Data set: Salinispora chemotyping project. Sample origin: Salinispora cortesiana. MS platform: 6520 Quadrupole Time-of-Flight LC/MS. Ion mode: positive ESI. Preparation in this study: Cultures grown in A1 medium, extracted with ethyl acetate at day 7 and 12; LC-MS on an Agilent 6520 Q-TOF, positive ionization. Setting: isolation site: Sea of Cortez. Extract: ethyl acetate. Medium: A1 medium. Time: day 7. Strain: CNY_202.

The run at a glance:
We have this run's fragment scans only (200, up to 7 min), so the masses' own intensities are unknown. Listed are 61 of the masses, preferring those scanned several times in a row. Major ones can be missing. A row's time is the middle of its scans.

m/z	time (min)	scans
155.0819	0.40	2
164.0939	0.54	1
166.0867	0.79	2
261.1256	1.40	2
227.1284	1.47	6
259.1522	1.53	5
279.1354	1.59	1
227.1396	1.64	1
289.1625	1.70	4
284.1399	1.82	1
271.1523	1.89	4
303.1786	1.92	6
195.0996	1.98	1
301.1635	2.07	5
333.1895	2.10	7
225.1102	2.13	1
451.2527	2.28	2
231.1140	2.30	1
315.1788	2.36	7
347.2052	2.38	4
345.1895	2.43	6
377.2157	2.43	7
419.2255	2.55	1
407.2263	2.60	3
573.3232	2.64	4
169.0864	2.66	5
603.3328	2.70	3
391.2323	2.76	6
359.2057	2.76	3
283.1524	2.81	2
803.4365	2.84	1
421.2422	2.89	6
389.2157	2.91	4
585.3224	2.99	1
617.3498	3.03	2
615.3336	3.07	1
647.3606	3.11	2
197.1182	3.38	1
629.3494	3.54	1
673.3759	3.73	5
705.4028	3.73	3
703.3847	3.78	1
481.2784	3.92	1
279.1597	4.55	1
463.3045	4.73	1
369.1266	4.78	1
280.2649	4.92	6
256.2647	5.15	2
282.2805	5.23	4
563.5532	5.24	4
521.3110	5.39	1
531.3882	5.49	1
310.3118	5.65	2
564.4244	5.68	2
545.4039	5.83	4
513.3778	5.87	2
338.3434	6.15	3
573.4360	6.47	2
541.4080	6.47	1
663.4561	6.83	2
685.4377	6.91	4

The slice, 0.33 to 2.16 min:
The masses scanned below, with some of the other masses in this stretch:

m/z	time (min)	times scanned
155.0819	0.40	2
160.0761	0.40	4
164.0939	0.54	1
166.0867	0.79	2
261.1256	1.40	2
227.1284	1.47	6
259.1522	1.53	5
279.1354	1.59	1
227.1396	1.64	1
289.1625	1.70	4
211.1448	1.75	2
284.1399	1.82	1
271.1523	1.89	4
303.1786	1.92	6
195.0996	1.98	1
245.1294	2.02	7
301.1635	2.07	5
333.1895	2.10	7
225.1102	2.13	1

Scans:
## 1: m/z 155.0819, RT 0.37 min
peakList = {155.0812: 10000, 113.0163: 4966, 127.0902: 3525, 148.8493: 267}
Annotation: Likely formula C7H10N2O2 ([M+H]+, ion C7H11N2O2+).

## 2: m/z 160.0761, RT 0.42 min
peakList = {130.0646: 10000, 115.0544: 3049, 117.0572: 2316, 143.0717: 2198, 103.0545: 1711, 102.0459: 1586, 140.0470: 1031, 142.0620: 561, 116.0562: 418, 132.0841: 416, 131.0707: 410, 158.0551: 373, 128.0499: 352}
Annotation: Assigned product ions: 130.0646 C9H8N+, 115.0544 C9H7+, 103.0545 C8H7+. Likely formula C10H9NO ([M+H]+, ion C10H10NO+).

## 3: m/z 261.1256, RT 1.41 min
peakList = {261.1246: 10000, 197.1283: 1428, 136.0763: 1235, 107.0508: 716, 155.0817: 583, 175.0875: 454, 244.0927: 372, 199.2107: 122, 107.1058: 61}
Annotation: Assigned product ions: 175.0875 C10H11N2O+, 155.0817 C7H11N2O2+, 136.0763 C8H10NO+. Ion formula probably C14H17N2O3+.

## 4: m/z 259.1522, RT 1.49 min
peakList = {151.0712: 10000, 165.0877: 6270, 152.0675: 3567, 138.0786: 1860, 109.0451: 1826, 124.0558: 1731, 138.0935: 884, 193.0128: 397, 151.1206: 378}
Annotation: Ion formula C9H19N6O3+; adduct and structure open. A better scan would help confirm this.

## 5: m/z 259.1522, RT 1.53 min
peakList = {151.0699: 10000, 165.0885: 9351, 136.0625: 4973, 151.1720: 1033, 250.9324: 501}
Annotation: Likely formula C9H18N6O3 ([M+H]+, ion C9H19N6O3+). A better scan would help confirm this.
Structure candidates for C9H18N6O3 [M+H]+, most likely first: COCNc1nc(NCOC)nc(NCOC)n1, p=0.41 | COCNc1nc(N)nc(N(COC)COC)n1, p=0.22 | something else, p=0.37

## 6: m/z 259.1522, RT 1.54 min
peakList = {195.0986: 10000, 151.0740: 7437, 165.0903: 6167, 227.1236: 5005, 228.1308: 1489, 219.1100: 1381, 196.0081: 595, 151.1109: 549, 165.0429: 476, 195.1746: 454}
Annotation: Fragments: 227.1236 C8H15N6O2+, 195.0986 C7H11N6O+. Likely formula C9H18N6O3 ([M+H]+, ion C9H19N6O3+).
Structure candidates for C9H18N6O3 [M+H]+, most likely first: COCNc1nc(NCOC)nc(NCOC)n1, p=0.45 | COCNc1nc(N)nc(N(COC)COC)n1, p=0.24 | something else, p=0.31

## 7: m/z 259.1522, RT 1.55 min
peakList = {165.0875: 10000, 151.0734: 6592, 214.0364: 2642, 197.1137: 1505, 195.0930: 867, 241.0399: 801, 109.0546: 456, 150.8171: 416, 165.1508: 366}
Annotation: Likely formula C9H18N6O3 ([M+H]+, ion C9H19N6O3+). A better scan would help confirm this.
Structure candidates for C9H18N6O3 [M+H]+, most likely first: COCNc1nc(NCOC)nc(NCOC)n1, p=0.41 | COCNc1nc(N)nc(N(COC)COC)n1, p=0.22 | something else, p=0.37

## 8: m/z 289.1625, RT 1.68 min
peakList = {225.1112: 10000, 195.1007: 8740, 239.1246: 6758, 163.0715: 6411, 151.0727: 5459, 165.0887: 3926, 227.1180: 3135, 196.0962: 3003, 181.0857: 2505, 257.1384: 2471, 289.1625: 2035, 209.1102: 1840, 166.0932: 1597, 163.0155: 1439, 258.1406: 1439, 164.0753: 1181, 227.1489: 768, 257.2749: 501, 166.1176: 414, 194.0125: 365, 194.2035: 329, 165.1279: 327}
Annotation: Likely formula C10H20N6O4 ([M+H]+, ion C10H21N6O4+). Class: Organooxygen compounds.
Structure candidates for C10H20N6O4 [M+H]+, most likely first: COCNc1nc(NCOC)nc(N(CO)COC)n1, p=0.33 | COCN(CO)c1nc(N)nc(N(COC)COC)n1, p=0.23 | something else, p=0.44

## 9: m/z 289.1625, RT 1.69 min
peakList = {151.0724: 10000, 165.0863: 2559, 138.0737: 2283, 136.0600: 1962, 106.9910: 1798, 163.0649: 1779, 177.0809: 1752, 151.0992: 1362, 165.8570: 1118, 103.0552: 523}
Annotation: Likely formula C10H20N6O4 ([M+H]+, ion C10H21N6O4+). Class: Organooxygen compounds. A better scan would help confirm this.
Structure candidates for C10H20N6O4 [M+H]+, most likely first: COCNc1nc(NCOC)nc(N(CO)COC)n1, p=0.24 | COCN(CO)c1nc(N)nc(N(COC)COC)n1, p=0.16 | something else, p=0.60

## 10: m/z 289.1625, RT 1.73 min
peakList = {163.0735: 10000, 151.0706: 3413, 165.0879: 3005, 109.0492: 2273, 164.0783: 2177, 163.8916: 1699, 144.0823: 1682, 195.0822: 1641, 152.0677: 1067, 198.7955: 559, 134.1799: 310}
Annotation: Likely formula C10H20N6O4 ([M+H]+, ion C10H21N6O4+). Class: Organooxygen compounds. A better scan would help confirm this.
Structure candidates for C10H20N6O4 [M+H]+, most likely first: COCNc1nc(NCOC)nc(N(CO)COC)n1, p=0.24 | COCN(CO)c1nc(N)nc(N(COC)COC)n1, p=0.16 | something else, p=0.60

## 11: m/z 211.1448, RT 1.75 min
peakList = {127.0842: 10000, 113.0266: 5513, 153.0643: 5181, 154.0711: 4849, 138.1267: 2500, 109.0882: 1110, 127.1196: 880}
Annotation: Ion formula probably C11H19N2O2+. Much of the strong signal is not assigned to this ion.

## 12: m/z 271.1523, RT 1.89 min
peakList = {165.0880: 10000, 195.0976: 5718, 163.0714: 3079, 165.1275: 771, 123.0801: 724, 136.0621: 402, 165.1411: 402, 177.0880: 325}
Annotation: Ion formula probably C10H19N6O3+. This ion alone may not settle the call.

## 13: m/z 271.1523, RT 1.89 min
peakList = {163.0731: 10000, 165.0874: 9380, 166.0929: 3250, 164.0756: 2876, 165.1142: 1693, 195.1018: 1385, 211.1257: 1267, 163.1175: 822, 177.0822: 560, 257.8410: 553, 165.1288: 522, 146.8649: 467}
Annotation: No annotation.

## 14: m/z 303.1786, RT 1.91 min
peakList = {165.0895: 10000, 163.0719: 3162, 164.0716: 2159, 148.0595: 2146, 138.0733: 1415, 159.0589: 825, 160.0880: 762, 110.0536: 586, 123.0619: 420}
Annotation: Ion formula probably C11H23N6O4+. A better scan would help confirm this.

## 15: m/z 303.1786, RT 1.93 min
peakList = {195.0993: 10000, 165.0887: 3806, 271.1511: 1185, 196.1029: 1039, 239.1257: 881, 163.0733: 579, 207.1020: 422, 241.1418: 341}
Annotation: Mass differences fit CH4O to 271.1511. Assigned ions: 271.1511 C10H19N6O3+, 239.1257 C9H15N6O2+, 165.0887 C6H9N6+, 163.0733 C6H7N6+. Ion formula probably C11H23N6O4+. Class: Triazines.

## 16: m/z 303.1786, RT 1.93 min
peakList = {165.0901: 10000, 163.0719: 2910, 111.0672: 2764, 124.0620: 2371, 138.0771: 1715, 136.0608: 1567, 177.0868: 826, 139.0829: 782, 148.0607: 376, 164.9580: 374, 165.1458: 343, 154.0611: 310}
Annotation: Ion formula probably C11H23N6O4+. A better scan would help confirm this.

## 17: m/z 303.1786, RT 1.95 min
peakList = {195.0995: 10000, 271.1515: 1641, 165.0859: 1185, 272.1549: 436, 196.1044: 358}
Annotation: Mass differences fit CH4O to 271.1515. Peaks explained: 271.1515 C10H19N6O3+, 165.0859 C5H13N2O4+. Ion formula probably C11H23N6O4+. Class: Triazines.

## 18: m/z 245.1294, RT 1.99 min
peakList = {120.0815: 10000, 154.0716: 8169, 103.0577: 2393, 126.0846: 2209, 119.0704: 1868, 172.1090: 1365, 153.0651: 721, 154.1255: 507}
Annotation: [M+H]+ of C14H16N2O2; a weak lead is cyclo(L-Phe-D-Pro), O=C1NC(Cc2ccccc2)C(=O)N2CCCC12 or something close to it. Much of the strong signal is not assigned to this ion.

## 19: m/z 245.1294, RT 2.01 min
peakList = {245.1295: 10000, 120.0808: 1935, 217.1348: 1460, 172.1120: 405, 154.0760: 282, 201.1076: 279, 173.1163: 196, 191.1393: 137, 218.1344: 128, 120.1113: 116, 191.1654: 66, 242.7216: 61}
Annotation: Fragment formulas: 217.1348 C13H17N2O+, 172.1120 C12H14N+, 120.0808 C8H10N+. [M+H]+ of C14H16N2O2: cyclo(L-Phe-D-Pro), O=C1NC(Cc2ccccc2)C(=O)N2CCCC12, or an isomer much like it. Class: Carboxylic acids and derivatives.

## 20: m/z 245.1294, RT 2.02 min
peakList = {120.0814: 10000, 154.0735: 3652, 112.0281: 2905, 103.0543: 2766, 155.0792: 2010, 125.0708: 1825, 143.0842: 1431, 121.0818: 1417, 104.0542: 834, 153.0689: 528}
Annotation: Fragment formulas: 125.0708 C6H9N2O+, 120.0814 C8H10N+, 103.0543 C8H7+. Likely cyclo(L-Phe-D-Pro), O=C1NC(Cc2ccccc2)C(=O)N2CCCC12 or a close isomer (C14H16N2O2, [M+H]+). Class: Carboxylic acids and derivatives.

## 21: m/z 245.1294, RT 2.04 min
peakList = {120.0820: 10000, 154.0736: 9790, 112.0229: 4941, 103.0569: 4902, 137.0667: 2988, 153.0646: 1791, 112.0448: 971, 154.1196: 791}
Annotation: Ion formula C14H17N2O2+; adduct and structure open. A better scan would help confirm this.

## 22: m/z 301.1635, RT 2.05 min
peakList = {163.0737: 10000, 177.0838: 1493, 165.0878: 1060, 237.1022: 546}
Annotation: Likely formula C11H20N6O4 ([M+H]+, ion C11H21N6O4+). A better scan would help confirm this.
Structure candidates, most likely first: COCNc1nc(N(CO)COC)nc(N(CO)COC)n1 as [M+H-H2O]+, p=0.15 | COCNc1nc(NC(C)=O)nc(N(COC)COC)n1 as [M+H]+, p=0.06 | COCN(CO)c1nc(NCO)nc(N(COC)COC)n1 as [M+H-H2O]+, p=0.05 | COCNc1nc(N(C)COC)nc(N(C=O)COC)n1 as [M+H]+, p=0.03 | something else, p=0.71

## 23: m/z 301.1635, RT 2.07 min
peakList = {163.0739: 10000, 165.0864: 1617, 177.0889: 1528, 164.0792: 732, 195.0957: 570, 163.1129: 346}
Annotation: Likely formula C11H20N6O4 ([M+H]+, ion C11H21N6O4+). A better scan would help confirm this.
Structure candidates, most likely first: COCNc1nc(N(CO)COC)nc(N(CO)COC)n1 as [M+H-H2O]+, p=0.15 | COCNc1nc(NC(C)=O)nc(N(COC)COC)n1 as [M+H]+, p=0.06 | COCN(CO)c1nc(NCO)nc(N(COC)COC)n1 as [M+H-H2O]+, p=0.05 | COCNc1nc(N(C)COC)nc(N(C=O)COC)n1 as [M+H]+, p=0.03 | something else, p=0.71

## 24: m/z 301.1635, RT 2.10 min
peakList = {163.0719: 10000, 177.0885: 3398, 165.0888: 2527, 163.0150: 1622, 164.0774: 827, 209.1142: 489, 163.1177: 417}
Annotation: Likely formula C11H20N6O4 ([M+H]+, ion C11H21N6O4+). A better scan would help confirm this.
Structure candidates, most likely first: COCNc1nc(N(CO)COC)nc(N(CO)COC)n1 as [M+H-H2O]+, p=0.15 | COCNc1nc(NC(C)=O)nc(N(COC)COC)n1 as [M+H]+, p=0.06 | COCN(CO)c1nc(NCO)nc(N(COC)COC)n1 as [M+H-H2O]+, p=0.05 | COCNc1nc(N(C)COC)nc(N(C=O)COC)n1 as [M+H]+, p=0.03 | something else, p=0.71

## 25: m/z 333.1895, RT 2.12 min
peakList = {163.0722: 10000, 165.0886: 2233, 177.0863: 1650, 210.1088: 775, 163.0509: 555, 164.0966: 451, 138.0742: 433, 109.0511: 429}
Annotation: Likely formula C12H24N6O5 ([M+H]+, ion C12H25N6O5+). A better scan would help confirm this.
Structure candidates for C12H24N6O5 [M+H]+, most likely first: COCN(COC)c1nc(NCO)nc(N(COC)COC)n1, p=0.42 | COCNc1nc(N(CO)COC)nc(N(COC)COC)n1, p=0.27 | something else, p=0.31

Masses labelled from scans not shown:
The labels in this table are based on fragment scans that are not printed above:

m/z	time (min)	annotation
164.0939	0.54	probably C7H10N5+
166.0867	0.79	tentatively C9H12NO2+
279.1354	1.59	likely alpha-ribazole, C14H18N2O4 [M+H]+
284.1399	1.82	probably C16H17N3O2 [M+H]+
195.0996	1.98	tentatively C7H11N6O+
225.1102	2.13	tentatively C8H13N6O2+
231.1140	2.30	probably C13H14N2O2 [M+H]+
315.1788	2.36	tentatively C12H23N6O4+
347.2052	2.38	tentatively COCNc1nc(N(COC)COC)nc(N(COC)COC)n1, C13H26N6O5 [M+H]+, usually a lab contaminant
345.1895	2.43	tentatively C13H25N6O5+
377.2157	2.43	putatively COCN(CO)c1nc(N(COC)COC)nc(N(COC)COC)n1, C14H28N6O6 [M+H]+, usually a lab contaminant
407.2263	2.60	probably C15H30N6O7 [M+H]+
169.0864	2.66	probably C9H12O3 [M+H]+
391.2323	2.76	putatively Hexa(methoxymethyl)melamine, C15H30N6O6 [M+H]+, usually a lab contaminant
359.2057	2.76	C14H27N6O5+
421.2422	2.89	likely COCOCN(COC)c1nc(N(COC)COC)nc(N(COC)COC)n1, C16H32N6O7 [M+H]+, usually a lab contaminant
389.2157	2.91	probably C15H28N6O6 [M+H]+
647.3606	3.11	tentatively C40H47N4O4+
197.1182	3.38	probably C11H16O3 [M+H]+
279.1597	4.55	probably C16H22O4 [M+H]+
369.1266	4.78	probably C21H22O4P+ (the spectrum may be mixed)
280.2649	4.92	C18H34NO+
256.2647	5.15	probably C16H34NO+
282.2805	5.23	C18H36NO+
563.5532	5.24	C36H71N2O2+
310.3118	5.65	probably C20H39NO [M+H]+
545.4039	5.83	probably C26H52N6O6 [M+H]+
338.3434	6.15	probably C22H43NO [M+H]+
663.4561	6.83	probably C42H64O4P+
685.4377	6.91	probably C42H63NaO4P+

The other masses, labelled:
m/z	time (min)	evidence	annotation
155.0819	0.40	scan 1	probably C7H10N2O2 [M+H]+
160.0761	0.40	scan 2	probably C10H9NO [M+H]+
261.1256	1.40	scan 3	tentatively C14H17N2O3+
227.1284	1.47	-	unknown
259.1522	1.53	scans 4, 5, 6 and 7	probably C9H18N6O3 [M+H]+
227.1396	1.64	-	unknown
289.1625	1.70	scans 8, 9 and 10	probably C10H20N6O4 [M+H]+
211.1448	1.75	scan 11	tentatively C11H19N2O2+ (the spectrum may be mixed)
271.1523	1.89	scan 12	tentatively C10H19N6O3+
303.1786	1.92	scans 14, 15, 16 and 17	tentatively C11H23N6O4+
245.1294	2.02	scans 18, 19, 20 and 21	cyclo(L-Phe-D-Pro) or an isomer, C14H16N2O2 [M+H]+
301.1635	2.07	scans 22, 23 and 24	probably C11H20N6O4 [M+H]+
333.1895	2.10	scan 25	probably C12H24N6O5 [M+H]+
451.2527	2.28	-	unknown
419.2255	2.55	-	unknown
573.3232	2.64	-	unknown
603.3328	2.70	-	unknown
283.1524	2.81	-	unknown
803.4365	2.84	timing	probably [2M+Na]+ of the molecule that gives 391.2323 (putatively Hexa(methoxymethyl)melamine), usually a lab contaminant
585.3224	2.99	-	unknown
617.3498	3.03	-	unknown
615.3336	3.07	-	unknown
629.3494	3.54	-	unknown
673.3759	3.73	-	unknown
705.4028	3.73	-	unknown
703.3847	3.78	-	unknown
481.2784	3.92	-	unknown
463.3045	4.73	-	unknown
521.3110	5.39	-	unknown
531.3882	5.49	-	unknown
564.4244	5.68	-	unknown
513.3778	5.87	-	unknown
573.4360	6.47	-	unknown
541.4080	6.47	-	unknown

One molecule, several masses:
- At 2.76 min, 2 masses probably come from one molecule, putatively Hexa(methoxymethyl)melamine (C15H30N6O6), usually a lab contaminant: 391.2323 [M+H]+ and 803.4365 [2M+Na]+.